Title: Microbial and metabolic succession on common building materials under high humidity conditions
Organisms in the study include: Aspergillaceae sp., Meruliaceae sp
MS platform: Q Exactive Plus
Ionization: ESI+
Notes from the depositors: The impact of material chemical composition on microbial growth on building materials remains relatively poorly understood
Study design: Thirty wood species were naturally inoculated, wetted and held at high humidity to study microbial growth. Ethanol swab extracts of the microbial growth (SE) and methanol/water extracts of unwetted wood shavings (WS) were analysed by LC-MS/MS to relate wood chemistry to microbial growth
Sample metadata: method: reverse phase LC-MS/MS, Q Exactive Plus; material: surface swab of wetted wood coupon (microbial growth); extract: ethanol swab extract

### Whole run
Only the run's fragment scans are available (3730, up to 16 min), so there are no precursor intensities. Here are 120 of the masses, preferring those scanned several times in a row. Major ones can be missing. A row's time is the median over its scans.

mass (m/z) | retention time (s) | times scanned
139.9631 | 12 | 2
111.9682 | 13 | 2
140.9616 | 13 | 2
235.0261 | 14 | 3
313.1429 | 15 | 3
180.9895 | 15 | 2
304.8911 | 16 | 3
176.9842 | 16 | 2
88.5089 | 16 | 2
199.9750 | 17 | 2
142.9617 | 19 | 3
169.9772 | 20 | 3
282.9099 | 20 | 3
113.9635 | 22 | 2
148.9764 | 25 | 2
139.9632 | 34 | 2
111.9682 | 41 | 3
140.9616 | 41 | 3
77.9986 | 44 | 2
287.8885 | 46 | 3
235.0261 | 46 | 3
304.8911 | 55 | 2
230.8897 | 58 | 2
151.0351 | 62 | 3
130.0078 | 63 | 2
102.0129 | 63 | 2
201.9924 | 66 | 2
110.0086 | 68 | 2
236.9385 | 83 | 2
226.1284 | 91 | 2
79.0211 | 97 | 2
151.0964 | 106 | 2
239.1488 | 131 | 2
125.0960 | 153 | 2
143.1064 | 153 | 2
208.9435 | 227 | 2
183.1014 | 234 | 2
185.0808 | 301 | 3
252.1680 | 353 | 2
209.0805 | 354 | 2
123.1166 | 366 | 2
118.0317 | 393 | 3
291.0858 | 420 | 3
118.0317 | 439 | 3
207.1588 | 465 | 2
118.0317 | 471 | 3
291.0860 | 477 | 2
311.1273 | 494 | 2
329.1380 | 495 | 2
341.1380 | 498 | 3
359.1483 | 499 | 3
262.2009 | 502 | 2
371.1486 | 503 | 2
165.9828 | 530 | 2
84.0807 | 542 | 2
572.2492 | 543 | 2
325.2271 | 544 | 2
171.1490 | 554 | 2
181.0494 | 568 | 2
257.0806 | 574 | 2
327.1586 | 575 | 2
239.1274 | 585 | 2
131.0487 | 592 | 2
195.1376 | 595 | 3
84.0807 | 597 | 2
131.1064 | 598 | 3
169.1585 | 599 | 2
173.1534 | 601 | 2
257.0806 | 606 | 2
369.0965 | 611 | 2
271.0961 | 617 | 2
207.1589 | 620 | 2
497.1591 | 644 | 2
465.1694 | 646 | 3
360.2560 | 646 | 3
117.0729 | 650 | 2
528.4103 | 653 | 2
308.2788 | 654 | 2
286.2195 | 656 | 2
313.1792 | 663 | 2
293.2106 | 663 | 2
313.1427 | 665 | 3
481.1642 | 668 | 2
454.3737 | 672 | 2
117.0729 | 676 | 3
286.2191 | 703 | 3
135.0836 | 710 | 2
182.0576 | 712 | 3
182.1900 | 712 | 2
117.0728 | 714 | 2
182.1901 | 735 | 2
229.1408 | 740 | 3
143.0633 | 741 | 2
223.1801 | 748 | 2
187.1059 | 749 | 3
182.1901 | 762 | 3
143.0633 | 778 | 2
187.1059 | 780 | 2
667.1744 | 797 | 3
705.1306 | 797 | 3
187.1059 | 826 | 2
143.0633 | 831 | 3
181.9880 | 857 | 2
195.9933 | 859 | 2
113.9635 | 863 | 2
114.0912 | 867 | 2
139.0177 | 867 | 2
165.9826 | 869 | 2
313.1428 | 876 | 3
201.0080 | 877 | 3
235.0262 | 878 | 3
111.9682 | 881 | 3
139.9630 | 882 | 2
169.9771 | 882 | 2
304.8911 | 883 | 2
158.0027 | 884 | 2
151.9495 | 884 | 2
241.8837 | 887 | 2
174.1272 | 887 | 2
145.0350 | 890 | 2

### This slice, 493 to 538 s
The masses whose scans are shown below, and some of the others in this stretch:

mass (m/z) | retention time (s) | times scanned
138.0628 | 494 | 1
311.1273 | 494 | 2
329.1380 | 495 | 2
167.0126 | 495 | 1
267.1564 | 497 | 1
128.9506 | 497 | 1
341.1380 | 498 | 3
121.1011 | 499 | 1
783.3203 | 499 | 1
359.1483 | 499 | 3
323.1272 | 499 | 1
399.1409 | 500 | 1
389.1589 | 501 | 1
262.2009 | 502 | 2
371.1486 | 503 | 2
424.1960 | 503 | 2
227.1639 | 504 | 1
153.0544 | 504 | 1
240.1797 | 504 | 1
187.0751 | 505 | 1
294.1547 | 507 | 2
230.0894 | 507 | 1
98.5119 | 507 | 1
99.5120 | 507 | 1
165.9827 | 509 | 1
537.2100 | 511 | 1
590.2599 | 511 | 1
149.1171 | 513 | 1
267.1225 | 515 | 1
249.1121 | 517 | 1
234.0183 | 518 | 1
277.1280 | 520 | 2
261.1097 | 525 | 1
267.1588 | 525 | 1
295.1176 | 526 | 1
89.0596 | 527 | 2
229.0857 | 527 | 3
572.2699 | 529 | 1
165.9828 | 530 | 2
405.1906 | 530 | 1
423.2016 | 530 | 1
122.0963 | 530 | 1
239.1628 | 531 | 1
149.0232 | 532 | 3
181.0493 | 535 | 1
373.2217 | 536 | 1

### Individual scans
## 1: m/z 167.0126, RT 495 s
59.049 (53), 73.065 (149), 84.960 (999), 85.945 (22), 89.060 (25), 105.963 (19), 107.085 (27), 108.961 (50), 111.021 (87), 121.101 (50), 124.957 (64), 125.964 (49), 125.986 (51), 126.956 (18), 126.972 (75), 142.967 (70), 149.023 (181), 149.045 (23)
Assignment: Low-mass fragments fit 59.049 C3H7O+.

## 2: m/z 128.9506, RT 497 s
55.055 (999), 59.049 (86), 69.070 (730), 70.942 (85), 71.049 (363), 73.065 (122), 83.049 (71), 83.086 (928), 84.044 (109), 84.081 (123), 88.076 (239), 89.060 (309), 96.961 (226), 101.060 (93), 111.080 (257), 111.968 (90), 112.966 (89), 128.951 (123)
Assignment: Not annotated.

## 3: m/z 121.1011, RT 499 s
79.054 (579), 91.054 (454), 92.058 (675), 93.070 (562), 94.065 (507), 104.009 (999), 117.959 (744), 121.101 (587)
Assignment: Ion formula probably C9H13+.

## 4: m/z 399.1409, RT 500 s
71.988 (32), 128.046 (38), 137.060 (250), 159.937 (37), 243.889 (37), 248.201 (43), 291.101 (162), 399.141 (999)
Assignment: Ion formula probably C20H24NaO7+.
Assigned peaks:
m/z 399.141 precursor
m/z 291.101 C19H15O3+
m/z 137.060 C8H9O2+

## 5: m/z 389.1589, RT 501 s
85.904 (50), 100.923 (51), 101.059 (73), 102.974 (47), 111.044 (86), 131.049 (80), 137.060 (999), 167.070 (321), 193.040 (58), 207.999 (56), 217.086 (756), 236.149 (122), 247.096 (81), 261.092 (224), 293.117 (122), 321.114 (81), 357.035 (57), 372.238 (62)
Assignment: [M+H]+ of C21H24O7; a weak lead is Medioresil, COc1cc(C2OCC3C(c4cc(OC)c(O)c(OC)c4)OCC23)ccc1O or something close to it.
Structure candidates for C21H24O7 [M+H]+, most likely first:
Medioresil, COc1cc(C2OCC3C(c4cc(OC)c(O)c(OC)c4)OCC23)ccc1O (36%)
COc1cc(CC2C(=O)OCC2Cc2cc(OC)c(O)c(OC)c2)ccc1O (3%)
other (61%)
Assigned peaks:
m/z 293.117 C19H17O3+
m/z 247.096 C14H15O4+ loss of C7H10O3
m/z 217.086 C13H13O3+ loss of C8H12O4
m/z 167.070 C9H11O3+
m/z 137.060 C8H9O2+
m/z 131.049 C9H7O+
m/z 111.044 C6H7O2+
m/z 101.059 C5H9O2+

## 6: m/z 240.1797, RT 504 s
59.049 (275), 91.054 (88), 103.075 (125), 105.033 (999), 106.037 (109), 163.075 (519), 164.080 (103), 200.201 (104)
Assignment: Ion formula C10H26NO5+; adduct and structure open.

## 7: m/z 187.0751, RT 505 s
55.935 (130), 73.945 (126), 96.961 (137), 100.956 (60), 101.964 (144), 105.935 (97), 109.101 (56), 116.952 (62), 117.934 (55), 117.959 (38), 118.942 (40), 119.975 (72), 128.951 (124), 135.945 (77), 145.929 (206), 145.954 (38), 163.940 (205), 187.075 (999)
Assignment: Ion formula probably C12H11O2+. This ion alone may not settle the call. Some main peaks are unassigned, so the spectrum may be mixed.

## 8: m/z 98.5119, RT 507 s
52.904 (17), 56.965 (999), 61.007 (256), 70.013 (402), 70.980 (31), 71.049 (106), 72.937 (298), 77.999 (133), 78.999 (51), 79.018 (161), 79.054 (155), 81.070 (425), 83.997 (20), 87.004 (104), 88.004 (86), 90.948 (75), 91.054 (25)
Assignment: Unknown.

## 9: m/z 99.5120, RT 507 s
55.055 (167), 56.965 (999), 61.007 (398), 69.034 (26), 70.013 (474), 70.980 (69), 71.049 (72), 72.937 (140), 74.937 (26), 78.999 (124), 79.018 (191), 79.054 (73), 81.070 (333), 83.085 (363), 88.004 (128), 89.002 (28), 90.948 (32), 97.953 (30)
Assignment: Not annotated.

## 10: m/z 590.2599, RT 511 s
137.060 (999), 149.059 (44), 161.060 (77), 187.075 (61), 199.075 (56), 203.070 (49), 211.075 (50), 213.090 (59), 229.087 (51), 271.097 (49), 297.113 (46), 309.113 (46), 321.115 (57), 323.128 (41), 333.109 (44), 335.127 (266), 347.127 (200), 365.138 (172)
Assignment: Likely formula C30H36O11 ([M+NH4]+, ion C30H40NO11+).
Assigned peaks:
m/z 365.138 C22H21O5+
m/z 335.127 C21H19O4+
m/z 323.128 C20H19O4+
m/z 309.113 C19H17O4+
m/z 297.113 C18H17O4+
m/z 213.090 C14H13O2+
m/z 211.075 C14H11O2+
m/z 203.070 C12H11O3+
m/z 199.075 C13H11O2+
m/z 187.075 C12H11O2+
m/z 161.060 C10H9O2+
m/z 149.059 C9H9O2+
m/z 137.060 C8H9O2+

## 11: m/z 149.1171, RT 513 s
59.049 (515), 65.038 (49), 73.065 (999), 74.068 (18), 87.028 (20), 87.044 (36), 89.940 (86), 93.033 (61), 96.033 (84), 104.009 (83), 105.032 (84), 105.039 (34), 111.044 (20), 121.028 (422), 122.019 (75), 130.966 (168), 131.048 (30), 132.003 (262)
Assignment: Likely formula C7H16O3 ([M+H]+, ion C7H17O3+). Class: Organooxygen compounds.
Assigned peaks:
m/z 73.065 C4H9O+ loss of C3H8O2
m/z 65.038 C5H5+
m/z 59.049 C3H7O+ loss of C4H10O2

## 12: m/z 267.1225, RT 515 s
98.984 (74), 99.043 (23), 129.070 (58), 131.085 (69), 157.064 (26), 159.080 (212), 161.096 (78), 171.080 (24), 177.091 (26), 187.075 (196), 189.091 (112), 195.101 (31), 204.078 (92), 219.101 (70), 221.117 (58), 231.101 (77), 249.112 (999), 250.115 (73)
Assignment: Likely formula C14H18O5 ([M+H]+, ion C14H19O5+).
Assigned peaks:
m/z 249.112 C14H17O4+ loss of H2O
m/z 231.101 C14H15O3+ loss of 2 H2O
m/z 221.117 C13H17O3+ loss of CH2O2
m/z 219.101 C13H15O3+ loss of CH4O2
m/z 189.091 C12H13O2+ loss of C2H6O3
m/z 187.075 C12H11O2+
m/z 161.096 C11H13O+ loss of C3H6O4
m/z 159.080 C11H11O+ loss of C3H8O4
m/z 131.085 C10H11+ loss of C4H8O5
m/z 129.070 C10H9+ loss of C4H10O5

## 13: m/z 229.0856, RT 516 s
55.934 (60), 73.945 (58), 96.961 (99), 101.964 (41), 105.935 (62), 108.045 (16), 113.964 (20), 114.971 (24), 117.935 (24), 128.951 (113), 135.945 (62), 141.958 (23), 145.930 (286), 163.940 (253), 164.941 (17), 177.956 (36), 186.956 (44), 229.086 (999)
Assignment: Reads as inorganic or metal-containing ion.

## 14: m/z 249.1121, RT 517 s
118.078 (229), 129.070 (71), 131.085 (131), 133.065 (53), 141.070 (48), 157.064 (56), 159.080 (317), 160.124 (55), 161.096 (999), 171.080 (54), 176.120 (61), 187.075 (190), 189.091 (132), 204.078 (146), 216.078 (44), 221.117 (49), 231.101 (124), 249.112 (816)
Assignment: Comes out with scan 12, and the two masses fit one molecule, C14H18O5, as [M+H]+ there and [M+H-H2O]+ here. The ion is then C14H17O4+.
Assigned peaks:
m/z 249.112 precursor
m/z 231.101 C14H15O3+ loss of H2O
m/z 221.117 C13H17O3+ loss of CO
m/z 204.078 C12H12O3+•
m/z 189.091 C12H13O2+ loss of C2H4O2
m/z 187.075 C12H11O2+ loss of C2H6O2
m/z 171.080 C12H11O+ loss of C2H6O3
m/z 161.096 C11H13O+ loss of C3H4O3
m/z 159.080 C11H11O+ loss of C3H6O3
m/z 157.064 C11H9O+ loss of C3H8O3
m/z 141.070 C11H9+ loss of C3H8O4
m/z 133.065 C9H9O+ loss of C5H8O3
m/z 131.085 C10H11+ loss of C4H6O4
m/z 129.070 C10H9+ loss of C4H8O4
m/z 118.078 C9H10+•

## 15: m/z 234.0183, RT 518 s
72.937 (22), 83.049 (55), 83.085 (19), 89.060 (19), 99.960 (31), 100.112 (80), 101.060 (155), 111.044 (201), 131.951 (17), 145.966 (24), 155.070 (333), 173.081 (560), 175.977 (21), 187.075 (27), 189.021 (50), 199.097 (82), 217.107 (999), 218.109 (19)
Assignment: Low-mass fragments fit 83.049 C5H7O+.

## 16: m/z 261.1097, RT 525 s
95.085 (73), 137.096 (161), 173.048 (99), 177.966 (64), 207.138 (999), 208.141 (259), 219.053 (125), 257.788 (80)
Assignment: Ion formula C13H18NaO4+; adduct and structure open. This ion alone may not settle the call. Some main peaks are unassigned, so the spectrum may be mixed.

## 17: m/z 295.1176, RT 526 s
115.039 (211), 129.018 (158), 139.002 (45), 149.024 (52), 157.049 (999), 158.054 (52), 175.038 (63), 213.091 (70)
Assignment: C15H19O6+ fits the precursor's mass; [M+H]+ of C15H18O6. Structure not assigned.
Assigned peaks:
m/z 213.091 C14H13O2+
m/z 175.038 C10H7O3+ loss of C5H12O3
m/z 157.049 C7H9O4+ loss of C8H10O2
m/z 149.024 C8H5O3+ loss of C7H14O3
m/z 129.018 C5H5O4+ loss of C10H14O2
m/z 115.039 C5H7O3+ loss of C10H12O3

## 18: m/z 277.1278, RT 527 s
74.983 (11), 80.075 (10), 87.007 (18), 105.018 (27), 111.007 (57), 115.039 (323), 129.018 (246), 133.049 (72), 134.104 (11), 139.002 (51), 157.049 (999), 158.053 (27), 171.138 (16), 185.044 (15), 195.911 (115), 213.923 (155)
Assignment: [M+H]+ of C12H20O7; best candidate, uncertain: Triethyl citrate, CCOC(=O)CC(O)(CC(=O)OCC)C(=O)OCC.
Structure candidates for C12H20O7 [M+H]+, most likely first:
Triethyl citrate, CCOC(=O)CC(O)(CC(=O)OCC)C(=O)OCC (62%)
triethyl 1-hydroxypropane-1,2,3-tricarboxylate, CCOC(=O)CC(C(=O)OCC)C(O)C(=O)OCC (3%)
2,5-diethoxy-3-ethoxycarbonyl-5-oxopentanoic acid, CCOC(=O)CC(C(=O)OCC)C(OCC)C(=O)O (3%)
other (32%)
Assigned peaks:
m/z 157.049 C7H9O4+ loss of C5H12O3
m/z 133.049 C5H9O4+ loss of C7H12O3
m/z 129.018 C5H5O4+ loss of C7H16O3
m/z 115.039 C5H7O3+ loss of C7H14O4
m/z 111.007 C5H3O3+

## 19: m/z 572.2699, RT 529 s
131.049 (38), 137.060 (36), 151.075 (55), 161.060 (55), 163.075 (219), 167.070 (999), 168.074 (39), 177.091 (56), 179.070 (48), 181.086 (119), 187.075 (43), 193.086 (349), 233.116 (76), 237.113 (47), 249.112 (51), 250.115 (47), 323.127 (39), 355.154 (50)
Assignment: [M+NH4]+ of C27H38O12; a weak lead is Ssioriside, COc1cc(CC(CO)C(COC2OCC(O)C(O)C2O)Cc2cc(OC)c(O)c(OC)c2)cc(OC)c1O or something close to it.
Assigned peaks:
m/z 249.112 C14H17O4+
m/z 237.113 C13H17O4+
m/z 233.116 C14H17O3+
m/z 193.086 C11H13O3+
m/z 187.075 C12H11O2+
m/z 181.086 C10H13O3+
m/z 179.070 C10H11O3+
m/z 177.091 C11H13O2+
m/z 167.070 C9H11O3+
m/z 163.075 C10H11O2+
m/z 161.060 C10H9O2+
m/z 151.075 C9H11O2+

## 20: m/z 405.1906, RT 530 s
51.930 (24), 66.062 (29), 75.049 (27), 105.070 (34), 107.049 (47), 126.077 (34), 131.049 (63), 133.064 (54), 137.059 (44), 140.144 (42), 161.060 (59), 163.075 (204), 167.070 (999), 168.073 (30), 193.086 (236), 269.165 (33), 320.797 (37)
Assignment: Ion formula C22H29O7+; adduct and structure open.
Assigned peaks:
m/z 193.086 C11H13O3+
m/z 167.070 C9H11O3+
m/z 163.075 C10H11O2+
m/z 161.060 C10H9O2+
m/z 137.059 C8H9O2+
m/z 133.064 C9H9O+
m/z 131.049 C9H7O+
m/z 107.049 C7H7O+

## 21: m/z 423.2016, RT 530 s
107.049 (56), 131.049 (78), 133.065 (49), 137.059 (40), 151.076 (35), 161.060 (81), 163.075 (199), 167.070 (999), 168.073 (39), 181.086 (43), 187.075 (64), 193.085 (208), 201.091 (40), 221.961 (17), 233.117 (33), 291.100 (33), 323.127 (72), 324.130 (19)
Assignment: [M+H]+ of C22H30O8; best candidate, uncertain: 5,5'-Dimethoxysecoisolariciresinol, COc1cc(CC(CO)C(CO)Cc2cc(OC)c(O)c(OC)c2)cc(OC)c1O.
Structure candidates for C22H30O8 [M+H]+, most likely first:
5,5'-Dimethoxysecoisolariciresinol, COc1cc(CC(CO)C(CO)Cc2cc(OC)c(O)c(OC)c2)cc(OC)c1O (55%)
COc1cc(CC(O)C(O)CC(O)CCc2cc(OC)c(O)c(OC)c2)ccc1O (4%)
other (41%)
Assigned peaks:
m/z 323.127 C20H19O4+
m/z 193.085 C11H13O3+
m/z 187.075 C12H11O2+
m/z 181.086 C10H13O3+
m/z 167.070 C9H11O3+
m/z 163.075 C10H11O2+
m/z 161.060 C10H9O2+
m/z 133.065 C9H9O+
m/z 131.049 C9H7O+
m/z 107.049 C7H7O+

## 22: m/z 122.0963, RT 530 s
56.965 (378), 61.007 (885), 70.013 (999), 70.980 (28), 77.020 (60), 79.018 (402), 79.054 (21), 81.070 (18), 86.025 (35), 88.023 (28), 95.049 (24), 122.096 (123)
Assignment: Ion formula probably C8H12N+. This spectrum alone may not be enough to confirm it. Some main peaks are unassigned, so the spectrum may be mixed.

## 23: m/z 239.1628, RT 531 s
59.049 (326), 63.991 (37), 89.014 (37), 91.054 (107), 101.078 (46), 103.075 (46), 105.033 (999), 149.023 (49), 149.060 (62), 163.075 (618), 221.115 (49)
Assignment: Ion formula probably C14H23O3+. This spectrum alone may not be enough to confirm it.
Assigned peaks:
m/z 105.033 C7H5O+
m/z 103.075 C5H11O2+ loss of C9H12O
m/z 91.054 C7H7+ loss of C7H16O3
m/z 59.049 C3H7O+ loss of C11H16O2

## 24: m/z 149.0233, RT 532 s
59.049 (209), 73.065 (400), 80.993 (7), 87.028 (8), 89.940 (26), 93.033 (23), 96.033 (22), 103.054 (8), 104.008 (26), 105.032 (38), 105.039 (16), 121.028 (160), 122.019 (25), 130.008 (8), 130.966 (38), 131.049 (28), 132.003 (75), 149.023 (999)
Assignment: Ion formula C8H5O3+; adduct and structure open. This scan alone may not settle the call.

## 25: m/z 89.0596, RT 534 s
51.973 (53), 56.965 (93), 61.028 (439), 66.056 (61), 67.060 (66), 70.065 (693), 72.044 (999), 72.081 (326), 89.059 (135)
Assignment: Mass differences fit C2H4 to 61.028. Low-mass fragments fit 61.028 C2H5O2+.

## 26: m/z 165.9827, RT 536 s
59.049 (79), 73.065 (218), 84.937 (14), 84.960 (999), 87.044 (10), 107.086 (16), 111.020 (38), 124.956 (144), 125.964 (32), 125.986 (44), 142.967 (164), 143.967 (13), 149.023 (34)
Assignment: Reads as inorganic or metal-containing ion.

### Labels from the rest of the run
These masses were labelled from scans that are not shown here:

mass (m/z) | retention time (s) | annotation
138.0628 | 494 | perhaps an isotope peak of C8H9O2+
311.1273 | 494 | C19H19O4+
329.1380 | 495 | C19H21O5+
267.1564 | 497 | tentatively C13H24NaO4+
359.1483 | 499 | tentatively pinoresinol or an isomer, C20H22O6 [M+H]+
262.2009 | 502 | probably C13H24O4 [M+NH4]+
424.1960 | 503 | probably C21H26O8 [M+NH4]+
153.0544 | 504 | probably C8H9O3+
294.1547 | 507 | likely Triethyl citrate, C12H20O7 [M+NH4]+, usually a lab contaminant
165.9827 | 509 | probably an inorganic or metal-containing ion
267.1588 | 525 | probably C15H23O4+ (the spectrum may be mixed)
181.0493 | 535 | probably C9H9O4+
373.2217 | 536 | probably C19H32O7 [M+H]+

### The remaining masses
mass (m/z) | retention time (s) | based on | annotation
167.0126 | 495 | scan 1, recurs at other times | unassigned (perhaps background, or a peak's tail)
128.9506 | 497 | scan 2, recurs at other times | unassigned (perhaps background, or a peak's tail)
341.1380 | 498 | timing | probably [M+H-H2O]+ of the molecule that gives 359.1483 (tentatively pinoresinol or an isomer)
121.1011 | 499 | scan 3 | tentatively C9H13+
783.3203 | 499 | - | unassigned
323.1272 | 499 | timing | probably [M+H-2H2O]+ of the molecule that gives 359.1483 (tentatively pinoresinol or an isomer)
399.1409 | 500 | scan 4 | tentatively C20H24NaO7+
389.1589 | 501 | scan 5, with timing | tentatively Medioresil or an isomer, C21H24O7 [M+H]+, though it may just be [M+H-H2O]+ of the molecule that gives 424.1960 (C21H26O8)
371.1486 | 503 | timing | probably [M+H-2H2O]+ of the molecule that gives 424.1960 (C21H26O8)
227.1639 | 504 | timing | probably [M+H-H2O]+ of the molecule that gives 262.2009 (C13H24O4)
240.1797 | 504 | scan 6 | probably C10H26NO5+
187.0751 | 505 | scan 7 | tentatively C12H11O2+ (the spectrum may be mixed)
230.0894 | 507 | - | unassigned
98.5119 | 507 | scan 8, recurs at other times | unassigned (perhaps background, or a peak's tail)
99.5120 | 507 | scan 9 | unassigned
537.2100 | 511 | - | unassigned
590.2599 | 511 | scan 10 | probably C30H36O11 [M+NH4]+
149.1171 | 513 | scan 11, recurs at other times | probably C7H16O3 [M+H]+ (perhaps background, or a peak's tail)
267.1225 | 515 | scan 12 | probably C14H18O5 [M+H]+
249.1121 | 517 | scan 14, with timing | probably [M+H-H2O]+ of the molecule that gives 267.1225 (C14H18O5)
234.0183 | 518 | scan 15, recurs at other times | unassigned (perhaps background, or a peak's tail)
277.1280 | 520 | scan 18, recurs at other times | tentatively Triethyl citrate, C12H20O7 [M+H]+, usually a lab contaminant (perhaps background, or a peak's tail)
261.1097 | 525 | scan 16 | probably C13H18NaO4+ (the spectrum may be mixed)
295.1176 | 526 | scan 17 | probably C15H18O6 [M+H]+
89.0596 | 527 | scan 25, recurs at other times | unassigned (perhaps background, or a peak's tail)
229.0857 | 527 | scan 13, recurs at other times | probably an inorganic or metal-containing ion (perhaps background, or a peak's tail)
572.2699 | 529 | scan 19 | tentatively Ssioriside or an isomer, C27H38O12 [M+NH4]+
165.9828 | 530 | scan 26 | probably an inorganic or metal-containing ion
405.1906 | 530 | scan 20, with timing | probably [M+H-H2O]+ of the molecule that gives 423.2016 (tentatively 5,5'-Dimethoxysecoisolariciresinol)
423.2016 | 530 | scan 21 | tentatively 5,5'-Dimethoxysecoisolariciresinol, C22H30O8 [M+H]+
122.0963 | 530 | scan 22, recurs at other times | tentatively C8H12N+ (the spectrum may be mixed) (perhaps background, or a peak's tail)
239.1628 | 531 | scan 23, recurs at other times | tentatively C14H23O3+ (perhaps background, or a peak's tail)
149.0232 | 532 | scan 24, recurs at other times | probably C8H5O3+ (perhaps background, or a peak's tail)

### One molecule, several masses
- At 499 s, 3 masses probably come from one molecule, tentatively pinoresinol or an isomer (C20H22O6): 359.1483 [M+H]+, 341.1380 [M+H-H2O]+ and 323.1272 [M+H-2H2O]+.
- At 502 s, 2 masses probably come from one molecule, C13H24O4: 262.2009 [M+NH4]+ and 227.1639 [M+H-H2O]+.
- At 503 s, 2 masses probably come from one molecule, C21H26O8: 424.1960 [M+NH4]+ and 371.1486 [M+H-2H2O]+.
- At 515 s, 2 masses probably come from one molecule, C14H18O5: 267.1225 [M+H]+ and 249.1121 [M+H-H2O]+.
- At 530 s, 2 masses probably come from one molecule, tentatively 5,5'-Dimethoxysecoisolariciresinol (C22H30O8): 423.2016 [M+H]+ and 405.1906 [M+H-H2O]+.